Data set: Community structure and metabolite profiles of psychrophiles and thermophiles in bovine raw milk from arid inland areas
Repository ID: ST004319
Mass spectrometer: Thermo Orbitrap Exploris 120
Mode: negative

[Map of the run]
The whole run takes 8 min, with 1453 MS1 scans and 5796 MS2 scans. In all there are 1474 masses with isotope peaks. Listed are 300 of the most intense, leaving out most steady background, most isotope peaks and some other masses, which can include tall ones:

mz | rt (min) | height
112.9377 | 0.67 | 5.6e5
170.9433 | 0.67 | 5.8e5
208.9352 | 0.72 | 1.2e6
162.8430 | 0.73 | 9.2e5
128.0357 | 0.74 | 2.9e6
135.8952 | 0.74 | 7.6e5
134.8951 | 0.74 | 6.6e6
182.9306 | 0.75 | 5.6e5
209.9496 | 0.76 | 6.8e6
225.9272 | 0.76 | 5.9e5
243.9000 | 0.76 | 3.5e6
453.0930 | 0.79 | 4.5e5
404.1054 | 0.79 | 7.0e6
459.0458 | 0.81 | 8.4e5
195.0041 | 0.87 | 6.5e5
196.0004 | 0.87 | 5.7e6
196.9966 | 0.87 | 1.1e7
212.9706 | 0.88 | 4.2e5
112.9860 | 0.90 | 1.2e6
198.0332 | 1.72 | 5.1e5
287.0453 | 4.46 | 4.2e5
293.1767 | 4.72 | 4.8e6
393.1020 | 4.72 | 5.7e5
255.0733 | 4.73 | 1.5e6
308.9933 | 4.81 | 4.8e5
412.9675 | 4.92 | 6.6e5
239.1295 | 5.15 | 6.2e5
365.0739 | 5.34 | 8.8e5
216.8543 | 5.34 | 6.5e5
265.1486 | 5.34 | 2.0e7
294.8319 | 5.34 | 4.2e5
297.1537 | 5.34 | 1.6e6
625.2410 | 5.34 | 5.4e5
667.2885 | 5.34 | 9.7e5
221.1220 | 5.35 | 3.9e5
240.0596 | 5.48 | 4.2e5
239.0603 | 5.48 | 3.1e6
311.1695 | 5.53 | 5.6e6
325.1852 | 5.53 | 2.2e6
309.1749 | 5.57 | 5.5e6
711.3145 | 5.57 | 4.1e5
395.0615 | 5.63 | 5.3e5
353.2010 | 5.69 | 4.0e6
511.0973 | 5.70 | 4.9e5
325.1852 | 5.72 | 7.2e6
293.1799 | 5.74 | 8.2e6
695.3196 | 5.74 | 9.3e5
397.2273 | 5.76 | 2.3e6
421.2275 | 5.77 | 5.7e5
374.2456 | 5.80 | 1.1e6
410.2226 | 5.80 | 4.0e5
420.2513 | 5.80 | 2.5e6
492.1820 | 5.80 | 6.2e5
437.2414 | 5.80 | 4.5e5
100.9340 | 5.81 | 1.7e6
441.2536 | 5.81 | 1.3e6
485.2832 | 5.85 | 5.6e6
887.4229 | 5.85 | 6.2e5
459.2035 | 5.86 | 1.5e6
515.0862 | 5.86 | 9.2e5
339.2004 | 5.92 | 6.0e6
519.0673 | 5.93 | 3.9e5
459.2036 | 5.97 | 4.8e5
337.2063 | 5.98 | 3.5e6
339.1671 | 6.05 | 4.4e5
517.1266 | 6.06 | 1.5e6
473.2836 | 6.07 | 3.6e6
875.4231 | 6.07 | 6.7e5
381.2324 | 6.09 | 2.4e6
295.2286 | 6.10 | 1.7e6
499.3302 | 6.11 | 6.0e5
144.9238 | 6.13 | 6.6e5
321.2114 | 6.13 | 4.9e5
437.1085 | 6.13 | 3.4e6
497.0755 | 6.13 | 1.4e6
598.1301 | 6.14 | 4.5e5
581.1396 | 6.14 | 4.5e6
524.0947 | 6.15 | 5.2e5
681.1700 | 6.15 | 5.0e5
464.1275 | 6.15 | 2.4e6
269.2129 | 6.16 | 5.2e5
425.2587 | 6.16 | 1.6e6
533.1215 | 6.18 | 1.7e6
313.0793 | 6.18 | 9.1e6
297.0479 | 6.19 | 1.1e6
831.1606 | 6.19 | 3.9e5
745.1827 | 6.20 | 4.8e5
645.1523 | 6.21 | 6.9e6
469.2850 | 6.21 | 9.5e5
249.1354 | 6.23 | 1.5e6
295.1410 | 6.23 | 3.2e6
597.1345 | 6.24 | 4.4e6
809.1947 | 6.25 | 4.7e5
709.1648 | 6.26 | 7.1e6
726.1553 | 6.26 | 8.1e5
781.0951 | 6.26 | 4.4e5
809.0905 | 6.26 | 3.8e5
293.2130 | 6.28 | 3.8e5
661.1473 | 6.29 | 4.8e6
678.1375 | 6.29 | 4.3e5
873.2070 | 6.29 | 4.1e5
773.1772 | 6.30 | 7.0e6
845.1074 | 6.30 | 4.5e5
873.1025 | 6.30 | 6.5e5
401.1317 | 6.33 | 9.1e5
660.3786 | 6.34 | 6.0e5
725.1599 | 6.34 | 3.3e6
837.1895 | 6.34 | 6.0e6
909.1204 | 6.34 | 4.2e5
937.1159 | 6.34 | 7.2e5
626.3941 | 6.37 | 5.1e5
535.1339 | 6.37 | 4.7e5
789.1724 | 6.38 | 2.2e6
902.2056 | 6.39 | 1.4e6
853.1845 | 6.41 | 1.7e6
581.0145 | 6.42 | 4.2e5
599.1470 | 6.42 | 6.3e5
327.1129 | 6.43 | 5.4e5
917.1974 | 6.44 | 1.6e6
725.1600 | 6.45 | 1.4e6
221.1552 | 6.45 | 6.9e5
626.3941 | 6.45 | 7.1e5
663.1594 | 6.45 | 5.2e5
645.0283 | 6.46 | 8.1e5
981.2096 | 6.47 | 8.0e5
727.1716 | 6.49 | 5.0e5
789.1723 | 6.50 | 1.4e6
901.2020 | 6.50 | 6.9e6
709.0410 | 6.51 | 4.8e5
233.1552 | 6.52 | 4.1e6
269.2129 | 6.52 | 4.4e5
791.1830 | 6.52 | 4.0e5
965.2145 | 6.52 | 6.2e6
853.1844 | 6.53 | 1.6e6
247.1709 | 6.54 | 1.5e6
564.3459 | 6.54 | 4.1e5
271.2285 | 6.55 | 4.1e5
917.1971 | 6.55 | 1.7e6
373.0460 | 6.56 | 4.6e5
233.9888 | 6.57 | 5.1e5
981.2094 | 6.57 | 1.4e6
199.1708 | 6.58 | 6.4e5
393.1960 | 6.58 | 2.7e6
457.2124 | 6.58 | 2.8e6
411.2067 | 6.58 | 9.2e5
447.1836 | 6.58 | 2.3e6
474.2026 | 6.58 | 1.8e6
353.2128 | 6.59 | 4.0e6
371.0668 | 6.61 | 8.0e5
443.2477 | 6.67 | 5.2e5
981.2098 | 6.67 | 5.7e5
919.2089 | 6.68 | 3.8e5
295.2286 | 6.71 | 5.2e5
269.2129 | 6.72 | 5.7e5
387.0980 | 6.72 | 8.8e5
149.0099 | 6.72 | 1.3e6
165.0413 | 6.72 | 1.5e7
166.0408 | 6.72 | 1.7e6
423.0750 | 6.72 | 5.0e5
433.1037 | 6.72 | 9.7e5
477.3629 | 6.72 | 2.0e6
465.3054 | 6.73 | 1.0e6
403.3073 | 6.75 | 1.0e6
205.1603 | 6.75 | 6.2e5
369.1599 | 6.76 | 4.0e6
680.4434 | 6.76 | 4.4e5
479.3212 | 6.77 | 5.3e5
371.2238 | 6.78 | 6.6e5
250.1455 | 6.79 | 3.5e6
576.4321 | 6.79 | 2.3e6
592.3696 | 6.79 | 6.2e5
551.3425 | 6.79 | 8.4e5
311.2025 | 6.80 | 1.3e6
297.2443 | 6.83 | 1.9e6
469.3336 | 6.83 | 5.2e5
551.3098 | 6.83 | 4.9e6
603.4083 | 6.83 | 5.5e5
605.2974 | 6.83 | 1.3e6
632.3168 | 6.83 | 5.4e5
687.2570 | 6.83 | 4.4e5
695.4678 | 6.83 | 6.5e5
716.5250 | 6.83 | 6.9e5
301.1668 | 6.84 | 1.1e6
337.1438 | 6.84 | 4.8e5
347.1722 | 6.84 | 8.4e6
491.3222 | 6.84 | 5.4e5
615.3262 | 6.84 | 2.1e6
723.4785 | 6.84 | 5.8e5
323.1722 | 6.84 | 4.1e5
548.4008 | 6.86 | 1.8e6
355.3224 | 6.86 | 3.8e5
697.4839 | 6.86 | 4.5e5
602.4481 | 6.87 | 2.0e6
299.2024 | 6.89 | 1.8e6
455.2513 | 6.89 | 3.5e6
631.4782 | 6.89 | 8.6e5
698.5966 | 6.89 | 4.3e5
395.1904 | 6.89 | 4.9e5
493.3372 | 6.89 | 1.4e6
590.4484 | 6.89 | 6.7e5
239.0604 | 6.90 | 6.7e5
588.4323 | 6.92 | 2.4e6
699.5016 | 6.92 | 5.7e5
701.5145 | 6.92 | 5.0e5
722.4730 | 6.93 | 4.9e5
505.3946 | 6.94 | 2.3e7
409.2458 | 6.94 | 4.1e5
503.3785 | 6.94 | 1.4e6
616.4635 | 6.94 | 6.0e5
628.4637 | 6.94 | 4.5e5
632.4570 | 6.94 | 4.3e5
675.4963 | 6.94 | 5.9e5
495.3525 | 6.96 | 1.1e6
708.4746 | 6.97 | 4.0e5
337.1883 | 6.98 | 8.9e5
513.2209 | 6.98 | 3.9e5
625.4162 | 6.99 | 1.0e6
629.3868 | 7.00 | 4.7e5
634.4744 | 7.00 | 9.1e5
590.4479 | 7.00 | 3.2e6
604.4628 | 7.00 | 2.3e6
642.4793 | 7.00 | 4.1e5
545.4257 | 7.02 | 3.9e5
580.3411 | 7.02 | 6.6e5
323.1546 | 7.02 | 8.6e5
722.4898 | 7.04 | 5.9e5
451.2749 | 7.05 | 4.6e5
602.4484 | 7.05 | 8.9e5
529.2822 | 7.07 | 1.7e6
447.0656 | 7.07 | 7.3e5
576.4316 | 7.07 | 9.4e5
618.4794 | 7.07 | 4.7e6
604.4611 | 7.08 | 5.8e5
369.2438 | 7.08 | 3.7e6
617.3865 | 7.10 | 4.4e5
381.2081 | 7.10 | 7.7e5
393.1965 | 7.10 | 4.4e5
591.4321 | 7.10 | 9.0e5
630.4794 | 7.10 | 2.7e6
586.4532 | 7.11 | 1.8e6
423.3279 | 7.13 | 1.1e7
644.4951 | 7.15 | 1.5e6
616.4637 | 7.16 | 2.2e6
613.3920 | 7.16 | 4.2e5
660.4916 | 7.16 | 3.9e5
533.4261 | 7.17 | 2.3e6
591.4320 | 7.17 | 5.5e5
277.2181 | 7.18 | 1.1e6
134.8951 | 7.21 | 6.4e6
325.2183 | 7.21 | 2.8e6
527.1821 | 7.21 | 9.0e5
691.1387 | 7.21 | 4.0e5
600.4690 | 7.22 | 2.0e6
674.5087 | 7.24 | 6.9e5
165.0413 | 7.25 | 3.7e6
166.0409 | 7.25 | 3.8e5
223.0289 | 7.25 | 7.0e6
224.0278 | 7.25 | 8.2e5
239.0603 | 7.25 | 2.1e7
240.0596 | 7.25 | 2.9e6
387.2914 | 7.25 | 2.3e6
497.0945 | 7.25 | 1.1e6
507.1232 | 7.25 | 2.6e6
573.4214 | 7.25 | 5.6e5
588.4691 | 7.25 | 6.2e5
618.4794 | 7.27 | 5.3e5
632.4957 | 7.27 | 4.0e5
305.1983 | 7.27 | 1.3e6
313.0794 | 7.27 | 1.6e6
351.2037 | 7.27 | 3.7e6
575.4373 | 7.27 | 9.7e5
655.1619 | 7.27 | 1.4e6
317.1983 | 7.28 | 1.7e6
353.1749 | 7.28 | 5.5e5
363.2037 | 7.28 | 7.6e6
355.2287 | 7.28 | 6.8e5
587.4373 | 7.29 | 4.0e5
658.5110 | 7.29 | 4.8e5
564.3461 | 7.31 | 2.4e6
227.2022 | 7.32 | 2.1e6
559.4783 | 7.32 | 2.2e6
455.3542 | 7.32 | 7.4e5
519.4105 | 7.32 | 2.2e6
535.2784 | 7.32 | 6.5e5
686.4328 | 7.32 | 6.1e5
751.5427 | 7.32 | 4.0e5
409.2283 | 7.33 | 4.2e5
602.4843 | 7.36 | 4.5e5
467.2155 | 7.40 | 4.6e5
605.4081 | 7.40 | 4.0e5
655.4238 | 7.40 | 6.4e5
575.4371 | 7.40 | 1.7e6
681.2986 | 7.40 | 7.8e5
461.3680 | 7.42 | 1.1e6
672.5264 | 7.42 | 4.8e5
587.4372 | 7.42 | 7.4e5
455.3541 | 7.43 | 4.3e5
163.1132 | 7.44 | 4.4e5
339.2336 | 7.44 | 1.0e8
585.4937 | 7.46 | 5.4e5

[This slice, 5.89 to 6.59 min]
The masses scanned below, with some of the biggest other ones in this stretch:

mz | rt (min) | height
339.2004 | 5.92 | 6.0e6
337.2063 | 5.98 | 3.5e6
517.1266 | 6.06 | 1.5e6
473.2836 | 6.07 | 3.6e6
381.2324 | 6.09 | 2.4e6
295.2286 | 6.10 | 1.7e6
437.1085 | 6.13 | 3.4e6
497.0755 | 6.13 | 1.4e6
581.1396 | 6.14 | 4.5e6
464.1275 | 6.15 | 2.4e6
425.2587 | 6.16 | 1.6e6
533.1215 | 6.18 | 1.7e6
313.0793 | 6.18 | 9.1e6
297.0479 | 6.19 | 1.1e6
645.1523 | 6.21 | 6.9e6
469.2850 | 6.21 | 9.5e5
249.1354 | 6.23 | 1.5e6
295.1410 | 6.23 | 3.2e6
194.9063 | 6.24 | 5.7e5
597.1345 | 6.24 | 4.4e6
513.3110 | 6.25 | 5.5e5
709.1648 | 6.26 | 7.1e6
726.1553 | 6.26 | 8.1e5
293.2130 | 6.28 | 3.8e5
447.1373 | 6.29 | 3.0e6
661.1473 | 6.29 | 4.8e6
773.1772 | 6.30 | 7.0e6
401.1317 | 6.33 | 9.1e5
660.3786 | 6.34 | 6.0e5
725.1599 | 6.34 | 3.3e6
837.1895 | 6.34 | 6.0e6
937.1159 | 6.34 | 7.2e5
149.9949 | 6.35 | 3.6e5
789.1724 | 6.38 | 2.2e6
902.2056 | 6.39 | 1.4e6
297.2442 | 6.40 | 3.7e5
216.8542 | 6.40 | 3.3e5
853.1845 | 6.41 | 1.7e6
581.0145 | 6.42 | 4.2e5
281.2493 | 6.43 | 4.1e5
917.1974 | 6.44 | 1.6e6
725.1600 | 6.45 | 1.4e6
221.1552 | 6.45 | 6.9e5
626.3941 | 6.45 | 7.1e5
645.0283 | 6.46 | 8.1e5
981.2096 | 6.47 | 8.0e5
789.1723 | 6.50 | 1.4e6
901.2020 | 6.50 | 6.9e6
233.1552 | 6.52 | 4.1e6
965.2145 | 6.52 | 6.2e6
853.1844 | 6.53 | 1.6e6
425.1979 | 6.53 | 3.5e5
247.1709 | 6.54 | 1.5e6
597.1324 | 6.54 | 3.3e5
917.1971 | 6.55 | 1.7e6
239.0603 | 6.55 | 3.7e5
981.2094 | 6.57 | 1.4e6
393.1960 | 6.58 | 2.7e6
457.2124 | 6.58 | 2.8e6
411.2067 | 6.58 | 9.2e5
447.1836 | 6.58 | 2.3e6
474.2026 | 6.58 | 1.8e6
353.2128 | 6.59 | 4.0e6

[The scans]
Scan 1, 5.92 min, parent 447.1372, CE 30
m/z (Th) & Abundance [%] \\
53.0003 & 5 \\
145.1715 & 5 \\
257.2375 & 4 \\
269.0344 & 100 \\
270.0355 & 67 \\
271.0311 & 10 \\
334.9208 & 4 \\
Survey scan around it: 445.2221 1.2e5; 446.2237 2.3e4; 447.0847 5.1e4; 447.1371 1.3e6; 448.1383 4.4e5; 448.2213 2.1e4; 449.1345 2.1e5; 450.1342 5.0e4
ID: Tentative formulas, best first: C16H23N4O11- 0.11.

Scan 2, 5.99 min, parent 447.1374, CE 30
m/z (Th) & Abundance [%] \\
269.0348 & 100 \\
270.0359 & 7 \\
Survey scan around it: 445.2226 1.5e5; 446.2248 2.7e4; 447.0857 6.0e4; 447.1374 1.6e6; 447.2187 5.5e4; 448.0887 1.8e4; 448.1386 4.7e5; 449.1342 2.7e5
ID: Tentative formulas, best first: C16H23N4O11- 0.55; C25H20FN2O5- 0.44.

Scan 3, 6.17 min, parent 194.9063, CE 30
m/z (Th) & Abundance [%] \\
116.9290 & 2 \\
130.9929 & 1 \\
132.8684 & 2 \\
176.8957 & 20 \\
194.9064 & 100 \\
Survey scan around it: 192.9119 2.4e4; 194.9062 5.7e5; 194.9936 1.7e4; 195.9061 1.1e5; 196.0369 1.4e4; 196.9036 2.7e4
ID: Likely inorganic or metal-containing ion. (p = 0.80)

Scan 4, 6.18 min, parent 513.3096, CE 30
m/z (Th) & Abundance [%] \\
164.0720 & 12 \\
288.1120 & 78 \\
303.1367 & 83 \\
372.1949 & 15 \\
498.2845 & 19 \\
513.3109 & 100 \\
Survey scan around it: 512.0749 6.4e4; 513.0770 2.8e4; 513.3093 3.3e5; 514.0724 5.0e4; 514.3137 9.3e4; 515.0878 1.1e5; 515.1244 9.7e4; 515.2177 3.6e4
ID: Best ion formula, uncertain: C28H41N4O5-. (p = 0.52).
Structure candidates for C28H42N4O5 [M-H]-, most likely first: 20% CCOC(=O)c1ccc(NC(=O)NC(C(=O)N2CCN(C(=O)CCC3CCCC3)CC2)C(C)CC)cc1 | 4% CCC(C)C1NC(=O)C2C(CCN2C(=O)C(C(C)CC)N(C)C)Oc2ccc(OC)c(c2)C=CNC1=O | 3% CCC(C)C1NC(=O)C2C(CCN2C(=O)C(CC(C)C)N(C)C)Oc2ccc(OC)c(c2)C=CNC1=O | 73% none of these

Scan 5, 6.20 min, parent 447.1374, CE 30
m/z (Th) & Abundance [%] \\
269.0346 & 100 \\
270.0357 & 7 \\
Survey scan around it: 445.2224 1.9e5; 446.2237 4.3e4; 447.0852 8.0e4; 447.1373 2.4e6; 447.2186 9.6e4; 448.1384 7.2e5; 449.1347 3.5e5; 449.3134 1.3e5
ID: Tentative formulas, best first: C16H23N4O11- 0.54; C25H20FN2O5- 0.41.

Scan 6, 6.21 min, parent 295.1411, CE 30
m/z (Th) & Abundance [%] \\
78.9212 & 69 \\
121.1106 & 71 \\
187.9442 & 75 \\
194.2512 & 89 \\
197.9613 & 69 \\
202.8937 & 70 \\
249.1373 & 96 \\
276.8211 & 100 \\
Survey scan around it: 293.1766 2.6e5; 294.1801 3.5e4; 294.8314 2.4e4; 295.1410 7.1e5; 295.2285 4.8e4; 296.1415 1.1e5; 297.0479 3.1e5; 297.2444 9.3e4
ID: Best ion formula, uncertain: C12H23O8-. A better scan would help confirm this. Much of the strong signal is not assigned to this ion.

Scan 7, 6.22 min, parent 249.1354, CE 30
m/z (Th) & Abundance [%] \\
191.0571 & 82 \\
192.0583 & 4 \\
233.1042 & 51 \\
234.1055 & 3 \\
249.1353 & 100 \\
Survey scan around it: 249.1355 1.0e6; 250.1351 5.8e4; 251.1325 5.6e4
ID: Best ion formula, uncertain: C11H21O6-. Another ion of the same compound would help confirm this. (p = 0.79)

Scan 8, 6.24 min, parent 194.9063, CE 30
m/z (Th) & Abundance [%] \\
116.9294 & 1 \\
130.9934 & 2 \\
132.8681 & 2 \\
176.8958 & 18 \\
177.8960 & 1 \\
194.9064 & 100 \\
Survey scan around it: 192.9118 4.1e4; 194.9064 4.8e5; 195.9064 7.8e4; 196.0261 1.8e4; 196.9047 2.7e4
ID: Likely inorganic or metal-containing ion. (p = 0.80)

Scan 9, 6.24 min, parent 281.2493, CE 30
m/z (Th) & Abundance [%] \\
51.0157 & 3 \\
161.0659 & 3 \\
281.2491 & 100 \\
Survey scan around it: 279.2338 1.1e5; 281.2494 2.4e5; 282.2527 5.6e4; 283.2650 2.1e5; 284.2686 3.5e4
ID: Composition C18H33O2-; not identified further. A better scan would help confirm this.

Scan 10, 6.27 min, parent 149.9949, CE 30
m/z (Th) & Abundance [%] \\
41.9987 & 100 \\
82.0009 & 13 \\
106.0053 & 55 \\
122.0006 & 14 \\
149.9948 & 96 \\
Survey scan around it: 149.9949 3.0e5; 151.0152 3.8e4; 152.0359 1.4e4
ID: Neutral losses: CO to 122.0006, CO2 to 106.0053. Likely formula C5HN3O3 ([M-H]-, ion C5N3O3-).

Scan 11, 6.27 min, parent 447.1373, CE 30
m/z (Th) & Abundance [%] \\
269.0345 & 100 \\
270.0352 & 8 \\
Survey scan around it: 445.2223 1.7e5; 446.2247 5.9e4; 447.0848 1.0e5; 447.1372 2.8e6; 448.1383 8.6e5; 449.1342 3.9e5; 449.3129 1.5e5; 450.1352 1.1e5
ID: Tentative formulas, best first: C16H23N4O11- 0.40.

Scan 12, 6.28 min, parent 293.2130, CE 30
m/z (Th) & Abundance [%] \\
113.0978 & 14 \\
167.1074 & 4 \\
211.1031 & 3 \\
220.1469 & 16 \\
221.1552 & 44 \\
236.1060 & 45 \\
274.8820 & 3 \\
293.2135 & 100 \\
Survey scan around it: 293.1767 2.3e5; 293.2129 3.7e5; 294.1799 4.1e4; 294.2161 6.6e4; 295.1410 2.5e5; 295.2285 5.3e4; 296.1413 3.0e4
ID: Likely formula C18H30O3 ([M-H]-, ion C18H29O3-). (p = 0.96)

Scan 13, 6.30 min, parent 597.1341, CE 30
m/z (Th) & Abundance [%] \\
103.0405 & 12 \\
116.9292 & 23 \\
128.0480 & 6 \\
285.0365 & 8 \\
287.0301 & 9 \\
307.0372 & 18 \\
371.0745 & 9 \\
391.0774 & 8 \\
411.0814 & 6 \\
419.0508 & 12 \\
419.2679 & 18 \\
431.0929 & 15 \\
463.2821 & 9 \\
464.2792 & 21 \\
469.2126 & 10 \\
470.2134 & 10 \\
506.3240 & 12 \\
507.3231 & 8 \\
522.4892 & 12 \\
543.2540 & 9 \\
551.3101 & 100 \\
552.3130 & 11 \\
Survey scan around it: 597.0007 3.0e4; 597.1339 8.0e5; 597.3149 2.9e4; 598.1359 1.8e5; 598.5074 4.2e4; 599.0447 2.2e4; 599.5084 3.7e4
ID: Best ion formula, uncertain: C34H26ClO8-. Another ion of the same compound would help confirm this. Much of the strong signal is not assigned to this ion.

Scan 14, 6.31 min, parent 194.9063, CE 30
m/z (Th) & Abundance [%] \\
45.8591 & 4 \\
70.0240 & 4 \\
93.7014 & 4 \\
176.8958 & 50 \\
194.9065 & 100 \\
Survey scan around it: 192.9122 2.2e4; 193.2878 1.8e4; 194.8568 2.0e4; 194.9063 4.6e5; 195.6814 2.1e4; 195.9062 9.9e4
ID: Likely inorganic or metal-containing ion. A better scan would help confirm this. (p = 0.78)

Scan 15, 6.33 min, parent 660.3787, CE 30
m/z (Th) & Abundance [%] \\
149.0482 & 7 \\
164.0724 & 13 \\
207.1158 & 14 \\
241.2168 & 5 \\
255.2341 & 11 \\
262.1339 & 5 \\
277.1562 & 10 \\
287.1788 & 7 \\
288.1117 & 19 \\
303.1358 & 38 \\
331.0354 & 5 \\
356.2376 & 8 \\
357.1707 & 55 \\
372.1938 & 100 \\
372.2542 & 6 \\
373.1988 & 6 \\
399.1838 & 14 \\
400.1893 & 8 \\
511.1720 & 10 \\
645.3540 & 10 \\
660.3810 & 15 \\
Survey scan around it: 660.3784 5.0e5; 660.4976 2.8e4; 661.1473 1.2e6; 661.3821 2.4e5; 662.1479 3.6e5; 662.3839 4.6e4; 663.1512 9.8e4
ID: [M-H]- of C37H51N5O6; a weak lead is CCC(C)C1NC(=O)C2C(CCN2C(=O)C(CC(C)C)NC(=O)C(Cc2ccccc2)N(C)C)Oc2ccc(c(OC)c2)C=CNC1=O or something close to it. (p = 0.52) The spectrum may be mixed.

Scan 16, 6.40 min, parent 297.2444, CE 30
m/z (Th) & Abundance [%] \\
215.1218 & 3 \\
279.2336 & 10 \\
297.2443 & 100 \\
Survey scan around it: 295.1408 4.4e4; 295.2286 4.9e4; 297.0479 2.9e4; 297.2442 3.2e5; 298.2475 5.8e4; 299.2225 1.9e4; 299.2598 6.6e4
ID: Neutral losses: H2O to 279.2336. Likely formula C18H34O3 ([M-H]-, ion C18H33O3-). A better scan would help confirm this. (p = 0.93)

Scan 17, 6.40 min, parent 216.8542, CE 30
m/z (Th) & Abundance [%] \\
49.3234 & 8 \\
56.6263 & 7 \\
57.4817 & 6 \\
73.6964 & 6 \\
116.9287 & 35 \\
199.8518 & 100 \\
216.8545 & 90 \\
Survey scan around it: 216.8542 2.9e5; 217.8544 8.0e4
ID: Likely inorganic or metal-containing ion. (p = 0.80)

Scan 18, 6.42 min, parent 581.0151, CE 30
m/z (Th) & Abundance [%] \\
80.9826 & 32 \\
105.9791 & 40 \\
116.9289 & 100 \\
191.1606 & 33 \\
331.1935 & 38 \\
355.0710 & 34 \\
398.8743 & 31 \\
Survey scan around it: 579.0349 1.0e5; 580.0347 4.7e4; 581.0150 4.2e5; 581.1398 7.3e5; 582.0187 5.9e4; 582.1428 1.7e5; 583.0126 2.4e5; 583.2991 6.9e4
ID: Likely inorganic or metal-containing ion. (p = 0.65) The spectrum may be mixed.

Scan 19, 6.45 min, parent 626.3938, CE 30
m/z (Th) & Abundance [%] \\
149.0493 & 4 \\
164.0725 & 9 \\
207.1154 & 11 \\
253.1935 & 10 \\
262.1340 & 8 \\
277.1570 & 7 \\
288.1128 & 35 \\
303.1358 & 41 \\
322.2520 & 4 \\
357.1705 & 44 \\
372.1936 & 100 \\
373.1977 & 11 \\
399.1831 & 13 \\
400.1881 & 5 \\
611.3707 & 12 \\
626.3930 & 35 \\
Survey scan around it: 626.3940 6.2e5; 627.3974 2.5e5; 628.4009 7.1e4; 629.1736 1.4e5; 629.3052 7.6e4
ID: Likely formula C34H53N5O6 ([M-H]-, ion C34H52N5O6-). (p = 0.92)

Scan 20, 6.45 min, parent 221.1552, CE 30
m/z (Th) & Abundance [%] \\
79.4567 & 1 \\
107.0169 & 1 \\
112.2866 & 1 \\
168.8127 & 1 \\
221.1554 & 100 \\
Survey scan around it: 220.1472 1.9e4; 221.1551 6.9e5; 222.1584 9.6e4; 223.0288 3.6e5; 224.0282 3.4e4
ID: Best ion formula, uncertain: C14H21O2-. A better scan would help confirm this.

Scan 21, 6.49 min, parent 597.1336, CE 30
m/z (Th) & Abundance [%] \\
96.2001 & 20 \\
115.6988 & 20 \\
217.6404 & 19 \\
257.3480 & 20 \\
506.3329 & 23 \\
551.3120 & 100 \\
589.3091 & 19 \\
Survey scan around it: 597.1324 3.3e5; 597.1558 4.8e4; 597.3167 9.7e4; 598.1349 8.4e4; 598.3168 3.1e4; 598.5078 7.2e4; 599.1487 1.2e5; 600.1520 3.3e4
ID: Best ion formula, uncertain: C34H26ClO8-. Another ion of the same compound would help confirm this. Much of the strong signal is not assigned to this ion.

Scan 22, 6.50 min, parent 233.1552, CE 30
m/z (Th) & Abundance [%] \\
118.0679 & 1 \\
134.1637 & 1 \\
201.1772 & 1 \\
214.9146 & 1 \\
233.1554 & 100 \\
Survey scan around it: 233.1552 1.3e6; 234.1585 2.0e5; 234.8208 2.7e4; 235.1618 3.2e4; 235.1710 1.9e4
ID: Best ion formula, uncertain: C15H21O2-.

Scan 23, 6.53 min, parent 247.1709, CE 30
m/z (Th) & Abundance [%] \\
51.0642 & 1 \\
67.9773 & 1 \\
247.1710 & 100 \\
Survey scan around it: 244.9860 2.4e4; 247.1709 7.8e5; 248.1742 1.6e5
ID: Composition C16H23O2-; not identified further. Another ion of the same compound would help confirm this.

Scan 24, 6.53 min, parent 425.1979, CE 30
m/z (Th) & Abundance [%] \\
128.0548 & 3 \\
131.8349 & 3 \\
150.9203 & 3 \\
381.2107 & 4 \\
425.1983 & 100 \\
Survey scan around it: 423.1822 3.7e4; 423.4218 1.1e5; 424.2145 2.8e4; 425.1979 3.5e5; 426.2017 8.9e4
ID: Best ion formula, uncertain: C25H29O6-.

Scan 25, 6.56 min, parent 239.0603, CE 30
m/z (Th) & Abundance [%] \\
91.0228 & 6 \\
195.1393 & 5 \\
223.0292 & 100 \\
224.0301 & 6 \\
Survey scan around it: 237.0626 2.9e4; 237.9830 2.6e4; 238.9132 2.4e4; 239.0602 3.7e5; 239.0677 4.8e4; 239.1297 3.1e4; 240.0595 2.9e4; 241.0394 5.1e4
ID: Tentative formulas, best first: C8H15O6S- 0.57. Top candidate: [M-H]- of C8H16O6S.

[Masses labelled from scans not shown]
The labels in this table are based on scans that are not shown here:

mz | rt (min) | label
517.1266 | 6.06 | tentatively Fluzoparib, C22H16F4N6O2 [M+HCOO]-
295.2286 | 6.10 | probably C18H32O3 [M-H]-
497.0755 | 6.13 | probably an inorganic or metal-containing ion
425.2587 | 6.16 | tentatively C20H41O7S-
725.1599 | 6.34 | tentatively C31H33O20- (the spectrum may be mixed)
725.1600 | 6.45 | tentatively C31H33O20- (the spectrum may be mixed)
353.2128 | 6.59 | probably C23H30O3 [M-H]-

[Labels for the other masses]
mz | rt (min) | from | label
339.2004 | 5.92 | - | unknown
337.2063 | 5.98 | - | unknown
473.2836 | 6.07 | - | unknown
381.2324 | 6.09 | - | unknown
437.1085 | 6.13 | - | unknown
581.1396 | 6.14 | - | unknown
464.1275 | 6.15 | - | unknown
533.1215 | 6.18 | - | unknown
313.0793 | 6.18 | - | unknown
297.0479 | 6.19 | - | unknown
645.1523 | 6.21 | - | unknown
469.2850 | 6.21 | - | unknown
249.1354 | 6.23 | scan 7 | tentatively C11H21O6-
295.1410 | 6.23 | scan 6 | tentatively C12H23O8- (the spectrum may be mixed)
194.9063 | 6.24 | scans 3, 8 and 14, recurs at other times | probably an inorganic or metal-containing ion (perhaps background, or a peak's tail)
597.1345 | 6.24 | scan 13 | tentatively C34H26ClO8- (the spectrum may be mixed)
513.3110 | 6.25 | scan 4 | tentatively C28H41N4O5-
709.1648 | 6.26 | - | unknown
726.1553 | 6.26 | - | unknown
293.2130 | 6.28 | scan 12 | probably C18H30O3 [M-H]-
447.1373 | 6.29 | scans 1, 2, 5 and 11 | unknown
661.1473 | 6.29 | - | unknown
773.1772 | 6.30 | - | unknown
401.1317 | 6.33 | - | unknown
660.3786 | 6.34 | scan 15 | tentatively CCC(C)C1NC(=O)C2C(CCN2C(=O)C(CC(C)C)NC(=O)C(Cc2ccccc2)N(C)C)Oc2ccc(c(OC)c2)C=CNC1=O or an isomer, C37H51N5O6 [M-H]- (the spectrum may be mixed)
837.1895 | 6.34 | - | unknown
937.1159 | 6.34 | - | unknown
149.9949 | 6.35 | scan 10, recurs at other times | probably C5HN3O3 [M-H]- (perhaps background, or a peak's tail)
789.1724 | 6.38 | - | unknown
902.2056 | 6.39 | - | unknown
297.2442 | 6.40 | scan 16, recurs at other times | probably C18H34O3 [M-H]- (perhaps background, or a peak's tail)
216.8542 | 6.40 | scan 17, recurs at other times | probably an inorganic or metal-containing ion (perhaps background, or a peak's tail)
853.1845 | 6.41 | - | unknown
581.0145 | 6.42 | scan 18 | probably an inorganic or metal-containing ion
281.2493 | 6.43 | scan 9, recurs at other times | probably C18H33O2- (perhaps background, or a peak's tail)
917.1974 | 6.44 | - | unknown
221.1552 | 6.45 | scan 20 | tentatively C14H21O2-
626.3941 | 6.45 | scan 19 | probably C34H53N5O6 [M-H]-
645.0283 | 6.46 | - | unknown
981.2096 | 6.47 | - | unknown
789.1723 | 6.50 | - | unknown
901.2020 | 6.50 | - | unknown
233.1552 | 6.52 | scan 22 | tentatively C15H21O2-
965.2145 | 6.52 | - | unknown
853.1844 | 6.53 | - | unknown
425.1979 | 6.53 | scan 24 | tentatively C25H29O6-
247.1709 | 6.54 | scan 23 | probably C16H23O2-
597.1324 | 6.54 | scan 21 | tentatively C34H26ClO8- (the spectrum may be mixed)
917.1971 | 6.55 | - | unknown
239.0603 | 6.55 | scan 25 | unknown
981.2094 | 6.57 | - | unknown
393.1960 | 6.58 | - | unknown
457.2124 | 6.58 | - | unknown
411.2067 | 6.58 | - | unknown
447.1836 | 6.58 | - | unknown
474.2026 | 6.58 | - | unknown